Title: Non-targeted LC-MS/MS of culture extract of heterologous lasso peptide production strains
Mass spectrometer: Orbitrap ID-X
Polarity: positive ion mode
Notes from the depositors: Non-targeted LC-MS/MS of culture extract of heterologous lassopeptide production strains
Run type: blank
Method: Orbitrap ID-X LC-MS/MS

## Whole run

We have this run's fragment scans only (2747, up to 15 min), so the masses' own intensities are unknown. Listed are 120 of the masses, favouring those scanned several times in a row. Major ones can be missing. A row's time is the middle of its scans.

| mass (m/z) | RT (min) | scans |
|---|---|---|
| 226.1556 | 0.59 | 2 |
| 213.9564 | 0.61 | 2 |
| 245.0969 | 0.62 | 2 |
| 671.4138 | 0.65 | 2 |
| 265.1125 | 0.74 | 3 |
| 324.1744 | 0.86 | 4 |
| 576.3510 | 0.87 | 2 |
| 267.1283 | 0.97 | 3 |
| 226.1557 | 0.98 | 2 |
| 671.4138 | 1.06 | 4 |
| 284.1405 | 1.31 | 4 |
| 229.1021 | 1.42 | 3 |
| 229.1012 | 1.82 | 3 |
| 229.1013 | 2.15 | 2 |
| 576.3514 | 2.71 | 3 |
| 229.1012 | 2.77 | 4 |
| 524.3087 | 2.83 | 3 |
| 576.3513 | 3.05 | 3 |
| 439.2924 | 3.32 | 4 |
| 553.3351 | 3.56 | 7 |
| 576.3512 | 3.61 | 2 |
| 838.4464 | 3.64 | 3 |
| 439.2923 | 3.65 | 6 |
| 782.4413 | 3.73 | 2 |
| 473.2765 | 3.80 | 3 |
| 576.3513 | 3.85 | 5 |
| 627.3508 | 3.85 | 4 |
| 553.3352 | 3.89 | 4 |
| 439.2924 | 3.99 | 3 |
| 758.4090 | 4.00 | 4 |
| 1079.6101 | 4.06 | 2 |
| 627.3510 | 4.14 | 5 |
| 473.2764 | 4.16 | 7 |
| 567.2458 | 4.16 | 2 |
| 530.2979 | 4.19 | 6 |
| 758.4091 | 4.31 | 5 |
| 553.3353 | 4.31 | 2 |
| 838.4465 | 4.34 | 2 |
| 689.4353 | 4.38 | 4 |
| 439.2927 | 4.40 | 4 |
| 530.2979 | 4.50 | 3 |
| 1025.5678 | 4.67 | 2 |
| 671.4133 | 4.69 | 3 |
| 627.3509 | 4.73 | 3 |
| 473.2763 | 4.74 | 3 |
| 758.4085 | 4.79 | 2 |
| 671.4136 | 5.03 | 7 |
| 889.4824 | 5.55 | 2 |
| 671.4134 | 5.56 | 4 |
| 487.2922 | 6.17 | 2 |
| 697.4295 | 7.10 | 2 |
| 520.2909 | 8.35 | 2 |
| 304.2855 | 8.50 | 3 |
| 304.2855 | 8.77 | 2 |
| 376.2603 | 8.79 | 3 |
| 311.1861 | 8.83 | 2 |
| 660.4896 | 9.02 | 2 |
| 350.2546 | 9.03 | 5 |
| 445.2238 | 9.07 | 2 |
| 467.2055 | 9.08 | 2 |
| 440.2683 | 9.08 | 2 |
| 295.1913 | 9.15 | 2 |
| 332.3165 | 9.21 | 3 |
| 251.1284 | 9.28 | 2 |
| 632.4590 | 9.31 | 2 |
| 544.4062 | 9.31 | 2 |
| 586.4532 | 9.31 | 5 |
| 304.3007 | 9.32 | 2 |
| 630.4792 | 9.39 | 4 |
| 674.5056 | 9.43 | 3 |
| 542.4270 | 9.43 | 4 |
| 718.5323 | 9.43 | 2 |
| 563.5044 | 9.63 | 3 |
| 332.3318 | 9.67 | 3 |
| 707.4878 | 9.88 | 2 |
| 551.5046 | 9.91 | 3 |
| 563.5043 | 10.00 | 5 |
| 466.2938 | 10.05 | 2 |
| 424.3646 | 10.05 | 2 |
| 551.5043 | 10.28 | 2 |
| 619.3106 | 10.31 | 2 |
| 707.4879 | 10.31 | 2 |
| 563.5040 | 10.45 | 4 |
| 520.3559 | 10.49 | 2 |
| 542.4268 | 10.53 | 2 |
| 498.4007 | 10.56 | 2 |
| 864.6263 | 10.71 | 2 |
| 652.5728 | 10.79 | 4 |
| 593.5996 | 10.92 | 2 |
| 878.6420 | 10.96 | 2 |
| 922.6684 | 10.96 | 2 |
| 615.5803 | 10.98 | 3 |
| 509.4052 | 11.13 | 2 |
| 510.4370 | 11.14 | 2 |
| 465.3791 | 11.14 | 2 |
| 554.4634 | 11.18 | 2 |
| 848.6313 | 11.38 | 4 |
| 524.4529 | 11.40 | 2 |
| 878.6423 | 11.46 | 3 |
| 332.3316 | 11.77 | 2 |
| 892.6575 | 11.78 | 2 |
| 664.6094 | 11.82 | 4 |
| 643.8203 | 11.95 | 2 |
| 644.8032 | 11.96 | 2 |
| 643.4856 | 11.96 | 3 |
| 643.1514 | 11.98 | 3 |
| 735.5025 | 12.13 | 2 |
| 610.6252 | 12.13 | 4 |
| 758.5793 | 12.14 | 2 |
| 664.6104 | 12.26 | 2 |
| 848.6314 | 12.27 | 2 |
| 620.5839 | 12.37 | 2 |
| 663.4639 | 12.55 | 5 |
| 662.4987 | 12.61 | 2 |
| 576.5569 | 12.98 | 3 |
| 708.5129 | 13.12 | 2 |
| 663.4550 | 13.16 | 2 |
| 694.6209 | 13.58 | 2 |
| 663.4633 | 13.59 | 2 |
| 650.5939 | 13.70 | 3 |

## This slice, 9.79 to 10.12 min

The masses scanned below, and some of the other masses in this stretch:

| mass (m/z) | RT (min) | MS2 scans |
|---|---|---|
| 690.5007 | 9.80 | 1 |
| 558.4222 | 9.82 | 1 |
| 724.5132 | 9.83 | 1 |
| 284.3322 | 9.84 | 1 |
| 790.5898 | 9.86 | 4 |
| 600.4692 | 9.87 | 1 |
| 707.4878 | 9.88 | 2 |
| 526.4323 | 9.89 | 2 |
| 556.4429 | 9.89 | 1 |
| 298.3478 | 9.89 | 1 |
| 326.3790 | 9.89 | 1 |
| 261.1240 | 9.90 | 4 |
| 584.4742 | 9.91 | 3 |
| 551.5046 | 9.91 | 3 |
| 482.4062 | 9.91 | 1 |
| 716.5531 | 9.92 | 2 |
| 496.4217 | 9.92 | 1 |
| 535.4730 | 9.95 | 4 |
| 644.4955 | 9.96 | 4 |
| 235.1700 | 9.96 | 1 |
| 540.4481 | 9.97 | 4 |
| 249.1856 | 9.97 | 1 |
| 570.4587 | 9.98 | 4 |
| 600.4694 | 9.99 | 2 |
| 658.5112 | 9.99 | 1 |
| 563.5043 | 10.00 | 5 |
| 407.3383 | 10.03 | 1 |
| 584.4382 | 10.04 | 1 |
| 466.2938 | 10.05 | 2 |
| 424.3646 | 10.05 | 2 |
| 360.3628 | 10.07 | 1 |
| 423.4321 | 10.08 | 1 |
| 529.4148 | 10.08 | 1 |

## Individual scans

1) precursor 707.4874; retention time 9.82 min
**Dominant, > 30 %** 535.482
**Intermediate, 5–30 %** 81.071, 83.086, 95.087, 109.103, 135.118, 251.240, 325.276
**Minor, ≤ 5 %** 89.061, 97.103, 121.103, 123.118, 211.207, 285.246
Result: The ion is C37H72O10P+. This ion alone may not settle the call.

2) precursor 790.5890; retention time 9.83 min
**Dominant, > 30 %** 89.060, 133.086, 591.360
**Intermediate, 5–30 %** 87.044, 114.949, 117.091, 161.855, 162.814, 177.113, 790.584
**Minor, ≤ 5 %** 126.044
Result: Ion C39H84NO14+, likely [M+NH4]+ of C39H80O14; structure open. (p = 0.76). Class: Organooxygen compounds.
Peak formulas, by exact mass:
  87.044: C4H7O2+
  89.060: C4H9O2+
  117.091: C6H13O2+
  591.360: C26H55O14+
  790.584: precursor

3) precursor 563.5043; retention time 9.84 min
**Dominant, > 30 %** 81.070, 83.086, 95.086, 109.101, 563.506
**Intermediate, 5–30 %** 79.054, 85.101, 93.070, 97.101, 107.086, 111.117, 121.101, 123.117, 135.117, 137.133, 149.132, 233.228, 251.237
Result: The ion is C36H67O4+. (p = 0.99). Class: Glycerolipids.
Peak formulas, by exact mass:
  79.054: C6H7+
  81.070: C6H9+
  83.086: C6H11+
  85.101: C6H13+
  93.070: C7H9+
  95.086: C7H11+
  97.101: C7H13+
  107.086: C8H11+
  109.101: C8H13+
  111.117: C8H15+
  121.101: C9H13+
  123.117: C9H15+
  135.117: C10H15+
  137.133: C10H17+
  149.132: C11H17+
  251.237: C17H31O+
  563.506: precursor

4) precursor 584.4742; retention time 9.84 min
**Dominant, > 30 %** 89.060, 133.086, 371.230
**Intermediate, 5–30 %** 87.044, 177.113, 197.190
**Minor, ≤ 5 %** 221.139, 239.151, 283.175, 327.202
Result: Tentatively CCCCCCCCCCCCCCOCCOCCOCCOCCOCCOCCOCCOCCO or a related isomer (C30H62O9, [M+NH4]+). (p = 0.59). Class: Organooxygen compounds.
Peak formulas, by exact mass:
  87.044: C4H7O2+
  89.060: C4H9O2+
  197.190: C13H25O+
  327.202: C14H31O8+

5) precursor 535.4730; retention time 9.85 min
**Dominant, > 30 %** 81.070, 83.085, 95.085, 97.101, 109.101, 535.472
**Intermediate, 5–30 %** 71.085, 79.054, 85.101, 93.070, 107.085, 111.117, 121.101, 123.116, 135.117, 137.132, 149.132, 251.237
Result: The ion is C34H63O4+. (p = 0.99). Class: Glycerolipids.
Peak formulas, by exact mass:
  71.085: C5H11+
  79.054: C6H7+
  81.070: C6H9+
  83.085: C6H11+
  85.101: C6H13+
  93.070: C7H9+
  95.085: C7H11+
  97.101: C7H13+
  107.085: C8H11+
  109.101: C8H13+
  111.117: C8H15+
  121.101: C9H13+
  123.116: C9H15+
  135.117: C10H15+
  137.132: C10H17+
  149.132: C11H17+
  251.237: C17H31O+
  535.472: precursor

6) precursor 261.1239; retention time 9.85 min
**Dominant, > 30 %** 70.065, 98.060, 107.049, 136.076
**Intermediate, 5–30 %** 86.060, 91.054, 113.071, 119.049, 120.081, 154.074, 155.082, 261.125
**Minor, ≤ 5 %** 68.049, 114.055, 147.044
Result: [M+H]+, C14H16N2O3, O=C1C(Cc2ccc(O)cc2)N=C(O)C2CCCN12, cyclo(tyrosyl-prolyl) [level 2]. Compound class: Organic acids and derivatives > Carboxylic acids and derivatives.
Peak formulas, by exact mass:
  70.065: C4H8N+ pyrrolinium (proline/pyrrolidine immonium)
  98.060: C5H8NO+
  107.049: C7H7O+ hydroxybenzyl
  113.071: C5H9N2O+
  119.049: C8H7O+
  136.076: C8H10NO+ tyrosine immonium
  147.044: C9H7O2+
  155.082: C7H11N2O2+ from *C1N=C(O)C2CCCN2C1=O
  261.125: precursor

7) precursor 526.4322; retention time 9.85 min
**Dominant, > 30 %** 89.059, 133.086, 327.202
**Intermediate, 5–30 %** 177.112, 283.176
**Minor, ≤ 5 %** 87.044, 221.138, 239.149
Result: Ion C27H60NO8+, likely [M+NH4]+ of C27H56O8; structure open. (p = 0.99). Class: Organooxygen compounds.
Peak formulas, by exact mass:
  87.044: C4H7O2+
  239.149: C10H23O6+
  327.202: C14H31O8+
Structure candidates for C27H56O8 [M+NH4]+, most likely first:
  CCCCCCCCCCCCCOCCOCCOCCOCCOCCOCCOCCO 19%
  CCCCCCCCCCCC(C)OCCOCCOCCOCCOCCOCCOCCO (in silico) 10%
  something else 71%

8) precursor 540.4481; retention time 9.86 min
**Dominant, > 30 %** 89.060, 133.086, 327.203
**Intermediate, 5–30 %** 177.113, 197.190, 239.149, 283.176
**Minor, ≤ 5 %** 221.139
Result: Tentatively CCCCCCCCCCCCCCOCCOCCOCCOCCOCCOCCOCCO or a related isomer (C28H58O8, [M+NH4]+). (p = 0.60).
Peak formulas, by exact mass:
  197.190: C13H25O+
  239.149: C10H23O6+
  283.176: C12H27O7+

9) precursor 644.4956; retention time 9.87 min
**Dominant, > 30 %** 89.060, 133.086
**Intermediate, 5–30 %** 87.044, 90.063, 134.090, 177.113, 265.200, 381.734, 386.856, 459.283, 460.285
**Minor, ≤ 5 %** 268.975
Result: Ion C32H70NO11+, likely [M+NH4]+ of C32H66O11; structure open. (p = 0.87). Class: Organooxygen compounds.
Peak formulas, by exact mass:
  87.044: C4H7O2+
  89.060: C4H9O2+
Structure candidates for C32H66O11 [M+NH4]+, most likely first:
  CCCCCCCCCCCCOCCOCCOCCOCCOCCOCCOCCOCCOCCOCCO 37%
  CC(C)CC(C)CC(CC(C)C)OCCOCCOCCOCCOCCOCCOCCOCCOCCOCCO 6%
  CCCCCCCCCCC(C)OCCOCCOCCOCCOCCOCCOCCOCCOCCOCCO (in silico) 4%
  something else 53%

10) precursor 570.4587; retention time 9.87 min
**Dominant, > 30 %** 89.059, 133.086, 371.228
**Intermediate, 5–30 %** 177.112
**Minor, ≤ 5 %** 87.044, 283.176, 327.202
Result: Ion C29H64NO9+, likely [M+NH4]+ of C29H60O9; structure open. (p = 0.96).
Peak formulas, by exact mass:
  87.044: C4H7O2+
  89.059: C4H9O2+
  283.176: C12H27O7+
  327.202: C14H31O8+
  371.228: C16H35O9+
Structure candidates for C29H60O9 [M+NH4]+, most likely first:
  CCCCCCCCCCCC(C)OCCOCCOCCOCCOCCOCCOCCOCCO 26%
  CCCCCCCCCCCCCOCCOCCOCCOCCOCCOCCOCCOCCO 14%
  CCCCCCCCCCC(CC)OCCOCCOCCOCCOCCOCCOCCOCCO (in silico) 4%
  CCCCCCC(CCCCCC)OCCOCCOCCOCCOCCOCCOCCOCCO (in silico) 3%
  something else 53%

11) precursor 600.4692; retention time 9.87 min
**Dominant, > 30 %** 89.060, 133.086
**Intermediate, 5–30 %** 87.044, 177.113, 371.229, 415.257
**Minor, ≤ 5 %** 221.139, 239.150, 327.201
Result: [M+NH4]+ of C30H62O10; probably Polidocanol, CCCCCCCCCCCCOCCOCCOCCOCCOCCOCCOCCOCCOCCO or a near isomer. (p = 0.86). Class: Organooxygen compounds.
Peak formulas, by exact mass:
  87.044: C4H7O2+
  89.060: C4H9O2+

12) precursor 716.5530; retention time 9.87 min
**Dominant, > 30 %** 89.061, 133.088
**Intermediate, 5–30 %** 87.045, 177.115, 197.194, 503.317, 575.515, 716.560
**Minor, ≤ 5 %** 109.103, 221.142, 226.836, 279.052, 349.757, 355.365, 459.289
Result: Ion formula probably C36H78NO12+. A better scan would help confirm this.

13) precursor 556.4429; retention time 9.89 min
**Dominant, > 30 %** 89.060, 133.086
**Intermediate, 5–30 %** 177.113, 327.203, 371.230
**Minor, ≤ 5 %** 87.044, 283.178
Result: [M+NH4]+ of C28H58O9; probably Octaethylene glycol monododecyl ether, CCCCCCCCCCCCOCCOCCOCCOCCOCCOCCOCCOCCO or a near isomer. (p = 0.71). Class: Organooxygen compounds.
Peak formulas, by exact mass:
  89.060: C4H9O2+

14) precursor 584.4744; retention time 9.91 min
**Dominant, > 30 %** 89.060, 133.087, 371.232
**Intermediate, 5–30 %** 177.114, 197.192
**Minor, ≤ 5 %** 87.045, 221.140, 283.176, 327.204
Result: Tentatively CCCCCCCCCCCCCCOCCOCCOCCOCCOCCOCCOCCOCCO or a related isomer (C30H62O9, [M+NH4]+). (p = 0.59). Class: Organooxygen compounds. A better scan would help confirm this.
Peak formulas, by exact mass:
  87.045: C4H7O2+
  89.060: C4H9O2+

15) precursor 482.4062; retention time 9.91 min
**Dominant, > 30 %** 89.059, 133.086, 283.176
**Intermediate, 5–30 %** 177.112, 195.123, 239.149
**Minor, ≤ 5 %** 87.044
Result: Ion C25H56NO7+, likely [M+NH4]+ of C25H52O7; structure open. (p = 0.88). Class: Organooxygen compounds.
Peak formulas, by exact mass:
  195.123: C8H19O5+
  239.149: C10H23O6+
  283.176: C12H27O7+
Structure candidates for C25H52O7 [M+NH4]+, most likely first:
  CCCCCCCCCCCCCOCCOCCOCCOCCOCCOCCO 27%
  CCCCCCCCCCCC(C)OCCOCCOCCOCCOCCOCCO (in silico) 8%
  something else 65%

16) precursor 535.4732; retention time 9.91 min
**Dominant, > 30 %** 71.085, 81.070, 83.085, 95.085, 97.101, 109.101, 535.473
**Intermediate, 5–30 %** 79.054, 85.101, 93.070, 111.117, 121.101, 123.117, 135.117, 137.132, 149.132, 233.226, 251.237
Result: The ion is C34H63O4+. (p = 0.99). Class: Glycerolipids.
Peak formulas, by exact mass:
  71.085: C5H11+
  79.054: C6H7+
  81.070: C6H9+
  83.085: C6H11+
  85.101: C6H13+
  93.070: C7H9+
  95.085: C7H11+
  97.101: C7H13+
  109.101: C8H13+
  111.117: C8H15+
  121.101: C9H13+
  123.117: C9H15+
  135.117: C10H15+
  137.132: C10H17+
  149.132: C11H17+
  233.226: C17H29+
  251.237: C17H31O+
  535.473: precursor

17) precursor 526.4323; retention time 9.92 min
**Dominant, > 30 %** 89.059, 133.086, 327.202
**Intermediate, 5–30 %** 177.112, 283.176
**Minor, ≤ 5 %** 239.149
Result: Ion C27H60NO8+, likely [M+NH4]+ of C27H56O8; structure open. (p = 0.99). Class: Organooxygen compounds.
Peak formulas, by exact mass:
  239.149: C10H23O6+
  283.176: C12H27O7+
  327.202: C14H31O8+
Structure candidates for C27H56O8 [M+NH4]+, most likely first:
  CCCCCCCCCCCCCOCCOCCOCCOCCOCCOCCOCCO 19%
  CCCCCCCCCCCC(C)OCCOCCOCCOCCOCCOCCOCCO (in silico) 10%
  something else 71%

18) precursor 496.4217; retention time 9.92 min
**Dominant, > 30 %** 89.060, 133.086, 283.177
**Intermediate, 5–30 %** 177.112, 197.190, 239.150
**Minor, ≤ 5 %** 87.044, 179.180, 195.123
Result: Ion C26H58NO7+, likely [M+NH4]+ of C26H54O7; structure open. (p = 0.92). Class: Organooxygen compounds.
Peak formulas, by exact mass:
  195.123: C8H19O5+
  197.190: C13H25O+
  239.150: C10H23O6+

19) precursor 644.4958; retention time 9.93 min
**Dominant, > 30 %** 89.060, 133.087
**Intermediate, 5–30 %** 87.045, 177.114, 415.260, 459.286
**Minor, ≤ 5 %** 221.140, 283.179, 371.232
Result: Tentatively CCCCCCCCCCCCOCCOCCOCCOCCOCCOCCOCCOCCOCCOCCO or a related isomer (C32H66O11, [M+NH4]+). (p = 0.59). Class: Organooxygen compounds. A better scan would help confirm this.
Peak formulas, by exact mass:
  87.045: C4H7O2+
  89.060: C4H9O2+

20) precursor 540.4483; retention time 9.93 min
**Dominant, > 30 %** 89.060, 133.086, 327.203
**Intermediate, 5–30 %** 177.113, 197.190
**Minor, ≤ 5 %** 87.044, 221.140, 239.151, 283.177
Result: Tentatively CCCCCCCCCCCCCCOCCOCCOCCOCCOCCOCCOCCO or a related isomer (C28H58O8, [M+NH4]+). (p = 0.60). Class: Organooxygen compounds.
Peak formulas, by exact mass:
  87.044: C4H7O2+
  197.190: C13H25O+

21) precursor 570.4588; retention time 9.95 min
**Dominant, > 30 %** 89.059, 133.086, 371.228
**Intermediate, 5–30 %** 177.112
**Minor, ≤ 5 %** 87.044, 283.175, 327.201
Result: Ion C29H64NO9+, likely [M+NH4]+ of C29H60O9; structure open. (p = 0.96). Class: Organooxygen compounds.
Peak formulas, by exact mass:
  87.044: C4H7O2+
  89.059: C4H9O2+
  283.175: C12H27O7+
  371.228: C16H35O9+
Structure candidates for C29H60O9 [M+NH4]+, most likely first:
  CCCCCCCCCCCC(C)OCCOCCOCCOCCOCCOCCOCCOCCO 26%
  CCCCCCCCCCCCCOCCOCCOCCOCCOCCOCCOCCOCCO 14%
  CCCCCCCCCCC(CC)OCCOCCOCCOCCOCCOCCOCCOCCO (in silico) 4%
  CCCCCCC(CCCCCC)OCCOCCOCCOCCOCCOCCOCCOCCO (in silico) 3%
  something else 53%

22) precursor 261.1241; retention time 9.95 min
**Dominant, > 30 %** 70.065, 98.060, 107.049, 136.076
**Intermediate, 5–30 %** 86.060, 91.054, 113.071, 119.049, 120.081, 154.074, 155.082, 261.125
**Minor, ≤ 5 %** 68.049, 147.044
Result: Neutral formula C14H16N2O3 ([M+H]+); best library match cyclo(tyrosyl-prolyl), SMILES O=C1C(Cc2ccc(O)cc2)N=C(O)C2CCCN12.
Peak formulas, by exact mass:
  70.065: C4H8N+ pyrrolinium (proline/pyrrolidine immonium)
  98.060: C5H8NO+
  107.049: C7H7O+ hydroxybenzyl
  113.071: C5H9N2O+
  119.049: C8H7O+
  136.076: C8H10NO+ tyrosine immonium
  147.044: C9H7O2+
  155.082: C7H11N2O2+ from *C1N=C(O)C2CCCN2C1=O
  261.125: precursor

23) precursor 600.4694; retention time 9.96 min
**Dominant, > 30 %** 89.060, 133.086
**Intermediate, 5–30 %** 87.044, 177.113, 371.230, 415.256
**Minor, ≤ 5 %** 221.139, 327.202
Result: [M+NH4]+ of C30H62O10; probably Polidocanol, CCCCCCCCCCCCOCCOCCOCCOCCOCCOCCOCCOCCOCCO or a near isomer. (p = 0.86). Class: Organooxygen compounds.
Peak formulas, by exact mass:
  87.044: C4H7O2+
  89.060: C4H9O2+

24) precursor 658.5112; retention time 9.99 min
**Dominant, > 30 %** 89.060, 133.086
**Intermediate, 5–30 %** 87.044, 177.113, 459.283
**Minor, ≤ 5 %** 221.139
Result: Ion C33H72NO11+, likely [M+NH4]+ of C33H68O11; structure open. (p = 0.78).
Peak formulas, by exact mass:
  87.044: C4H7O2+
  89.060: C4H9O2+
Structure candidates for C33H68O11 [M+NH4]+, most likely first:
  C13-Alcohol-10-ethoxylate, CCCCCCCCCCCCCOCCOCCOCCOCCOCCOCCOCCOCCOCCOCCO 23%
  CCCCCCCCCCCC(C)OCCOCCOCCOCCOCCOCCOCCOCCOCCOCCO 20%
  CC(C)CCCCCCCCCCOCCOCCOCCOCCOCCOCCOCCOCCOCCOCCO 5%
  something else 52%

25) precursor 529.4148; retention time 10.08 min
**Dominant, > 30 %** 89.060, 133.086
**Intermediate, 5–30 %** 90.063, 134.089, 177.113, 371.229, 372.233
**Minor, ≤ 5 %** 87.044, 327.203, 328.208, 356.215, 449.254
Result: Ion C26H58NO9+, likely [M+NH4]+ of C26H54O9; structure open. (p = 0.85) Class: Organooxygen compounds. The selected precursor is its M+1 isotope peak.

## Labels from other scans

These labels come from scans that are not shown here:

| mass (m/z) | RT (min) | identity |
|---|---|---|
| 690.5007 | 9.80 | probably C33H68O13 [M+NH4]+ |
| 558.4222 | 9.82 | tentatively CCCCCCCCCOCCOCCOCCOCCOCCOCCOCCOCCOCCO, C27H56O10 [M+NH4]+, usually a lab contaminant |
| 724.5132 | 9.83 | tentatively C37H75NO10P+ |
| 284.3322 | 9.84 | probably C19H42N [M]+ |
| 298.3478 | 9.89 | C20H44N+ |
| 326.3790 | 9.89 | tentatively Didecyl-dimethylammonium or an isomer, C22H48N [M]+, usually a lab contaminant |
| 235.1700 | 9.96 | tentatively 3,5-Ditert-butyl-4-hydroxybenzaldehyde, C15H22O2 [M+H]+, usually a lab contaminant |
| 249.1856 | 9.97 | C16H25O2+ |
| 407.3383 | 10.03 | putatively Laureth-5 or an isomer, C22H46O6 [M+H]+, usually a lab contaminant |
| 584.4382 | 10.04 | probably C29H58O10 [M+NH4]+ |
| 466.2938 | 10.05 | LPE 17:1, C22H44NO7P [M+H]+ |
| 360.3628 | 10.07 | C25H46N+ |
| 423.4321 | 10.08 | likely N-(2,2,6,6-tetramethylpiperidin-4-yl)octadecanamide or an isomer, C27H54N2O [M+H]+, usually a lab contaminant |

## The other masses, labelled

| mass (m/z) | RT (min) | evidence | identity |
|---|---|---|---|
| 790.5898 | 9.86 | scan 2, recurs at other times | probably C39H80O14 [M+NH4]+ (perhaps background, or a peak's tail) |
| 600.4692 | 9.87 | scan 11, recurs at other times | likely Polidocanol or an isomer, C30H62O10 [M+NH4]+, usually a lab contaminant (perhaps background, or a peak's tail) |
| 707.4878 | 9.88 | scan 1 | probably C37H72O10P+ |
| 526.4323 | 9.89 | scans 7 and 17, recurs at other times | probably C27H56O8 [M+NH4]+ (perhaps background, or a peak's tail) |
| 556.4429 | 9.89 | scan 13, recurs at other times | likely Octaethylene glycol monododecyl ether or an isomer, C28H58O9 [M+NH4]+, usually a lab contaminant (perhaps background, or a peak's tail) |
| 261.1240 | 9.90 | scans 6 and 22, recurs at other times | putatively cyclo(tyrosyl-prolyl), C14H16N2O3 [M+H]+ (perhaps background, or a peak's tail) |
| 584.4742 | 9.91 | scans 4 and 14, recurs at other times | tentatively CCCCCCCCCCCCCCOCCOCCOCCOCCOCCOCCOCCOCCO or an isomer, C30H62O9 [M+NH4]+, usually a lab contaminant (perhaps background, or a peak's tail) |
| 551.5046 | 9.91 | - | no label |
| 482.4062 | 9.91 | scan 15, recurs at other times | probably C25H52O7 [M+NH4]+ (perhaps background, or a peak's tail) |
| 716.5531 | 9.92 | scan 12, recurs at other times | tentatively C36H78NO12+ (perhaps background, or a peak's tail) |
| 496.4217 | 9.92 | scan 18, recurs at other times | probably C26H54O7 [M+NH4]+ (perhaps background, or a peak's tail) |
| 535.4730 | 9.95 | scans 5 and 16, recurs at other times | C34H63O4+ (perhaps background, or a peak's tail) |
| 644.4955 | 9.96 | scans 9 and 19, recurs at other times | tentatively CCCCCCCCCCCCOCCOCCOCCOCCOCCOCCOCCOCCOCCOCCO or an isomer, C32H66O11 [M+NH4]+, usually a lab contaminant (perhaps background, or a peak's tail) |
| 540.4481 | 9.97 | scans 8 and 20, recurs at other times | tentatively CCCCCCCCCCCCCCOCCOCCOCCOCCOCCOCCOCCO or an isomer, C28H58O8 [M+NH4]+, usually a lab contaminant (perhaps background, or a peak's tail) |
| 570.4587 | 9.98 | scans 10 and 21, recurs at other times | probably C29H60O9 [M+NH4]+ (perhaps background, or a peak's tail) |
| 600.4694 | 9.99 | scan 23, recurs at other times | likely Polidocanol or an isomer, C30H62O10 [M+NH4]+, usually a lab contaminant (perhaps background, or a peak's tail) |
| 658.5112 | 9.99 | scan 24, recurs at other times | probably C33H68O11 [M+NH4]+ (perhaps background, or a peak's tail) |
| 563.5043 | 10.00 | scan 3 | C36H67O4+ |
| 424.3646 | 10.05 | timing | probably [M+NH4]+ of the molecule that gives 407.3383 (putatively Laureth-5 or an isomer), usually a lab contaminant |
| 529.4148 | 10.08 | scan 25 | perhaps an isotope peak of C26H58NO9+ |

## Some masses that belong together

- At 10.03 min, 2 masses probably come from one molecule, putatively Laureth-5 or an isomer (C22H46O6), usually a lab contaminant: 407.3383 [M+H]+ and 424.3646 [M+NH4]+.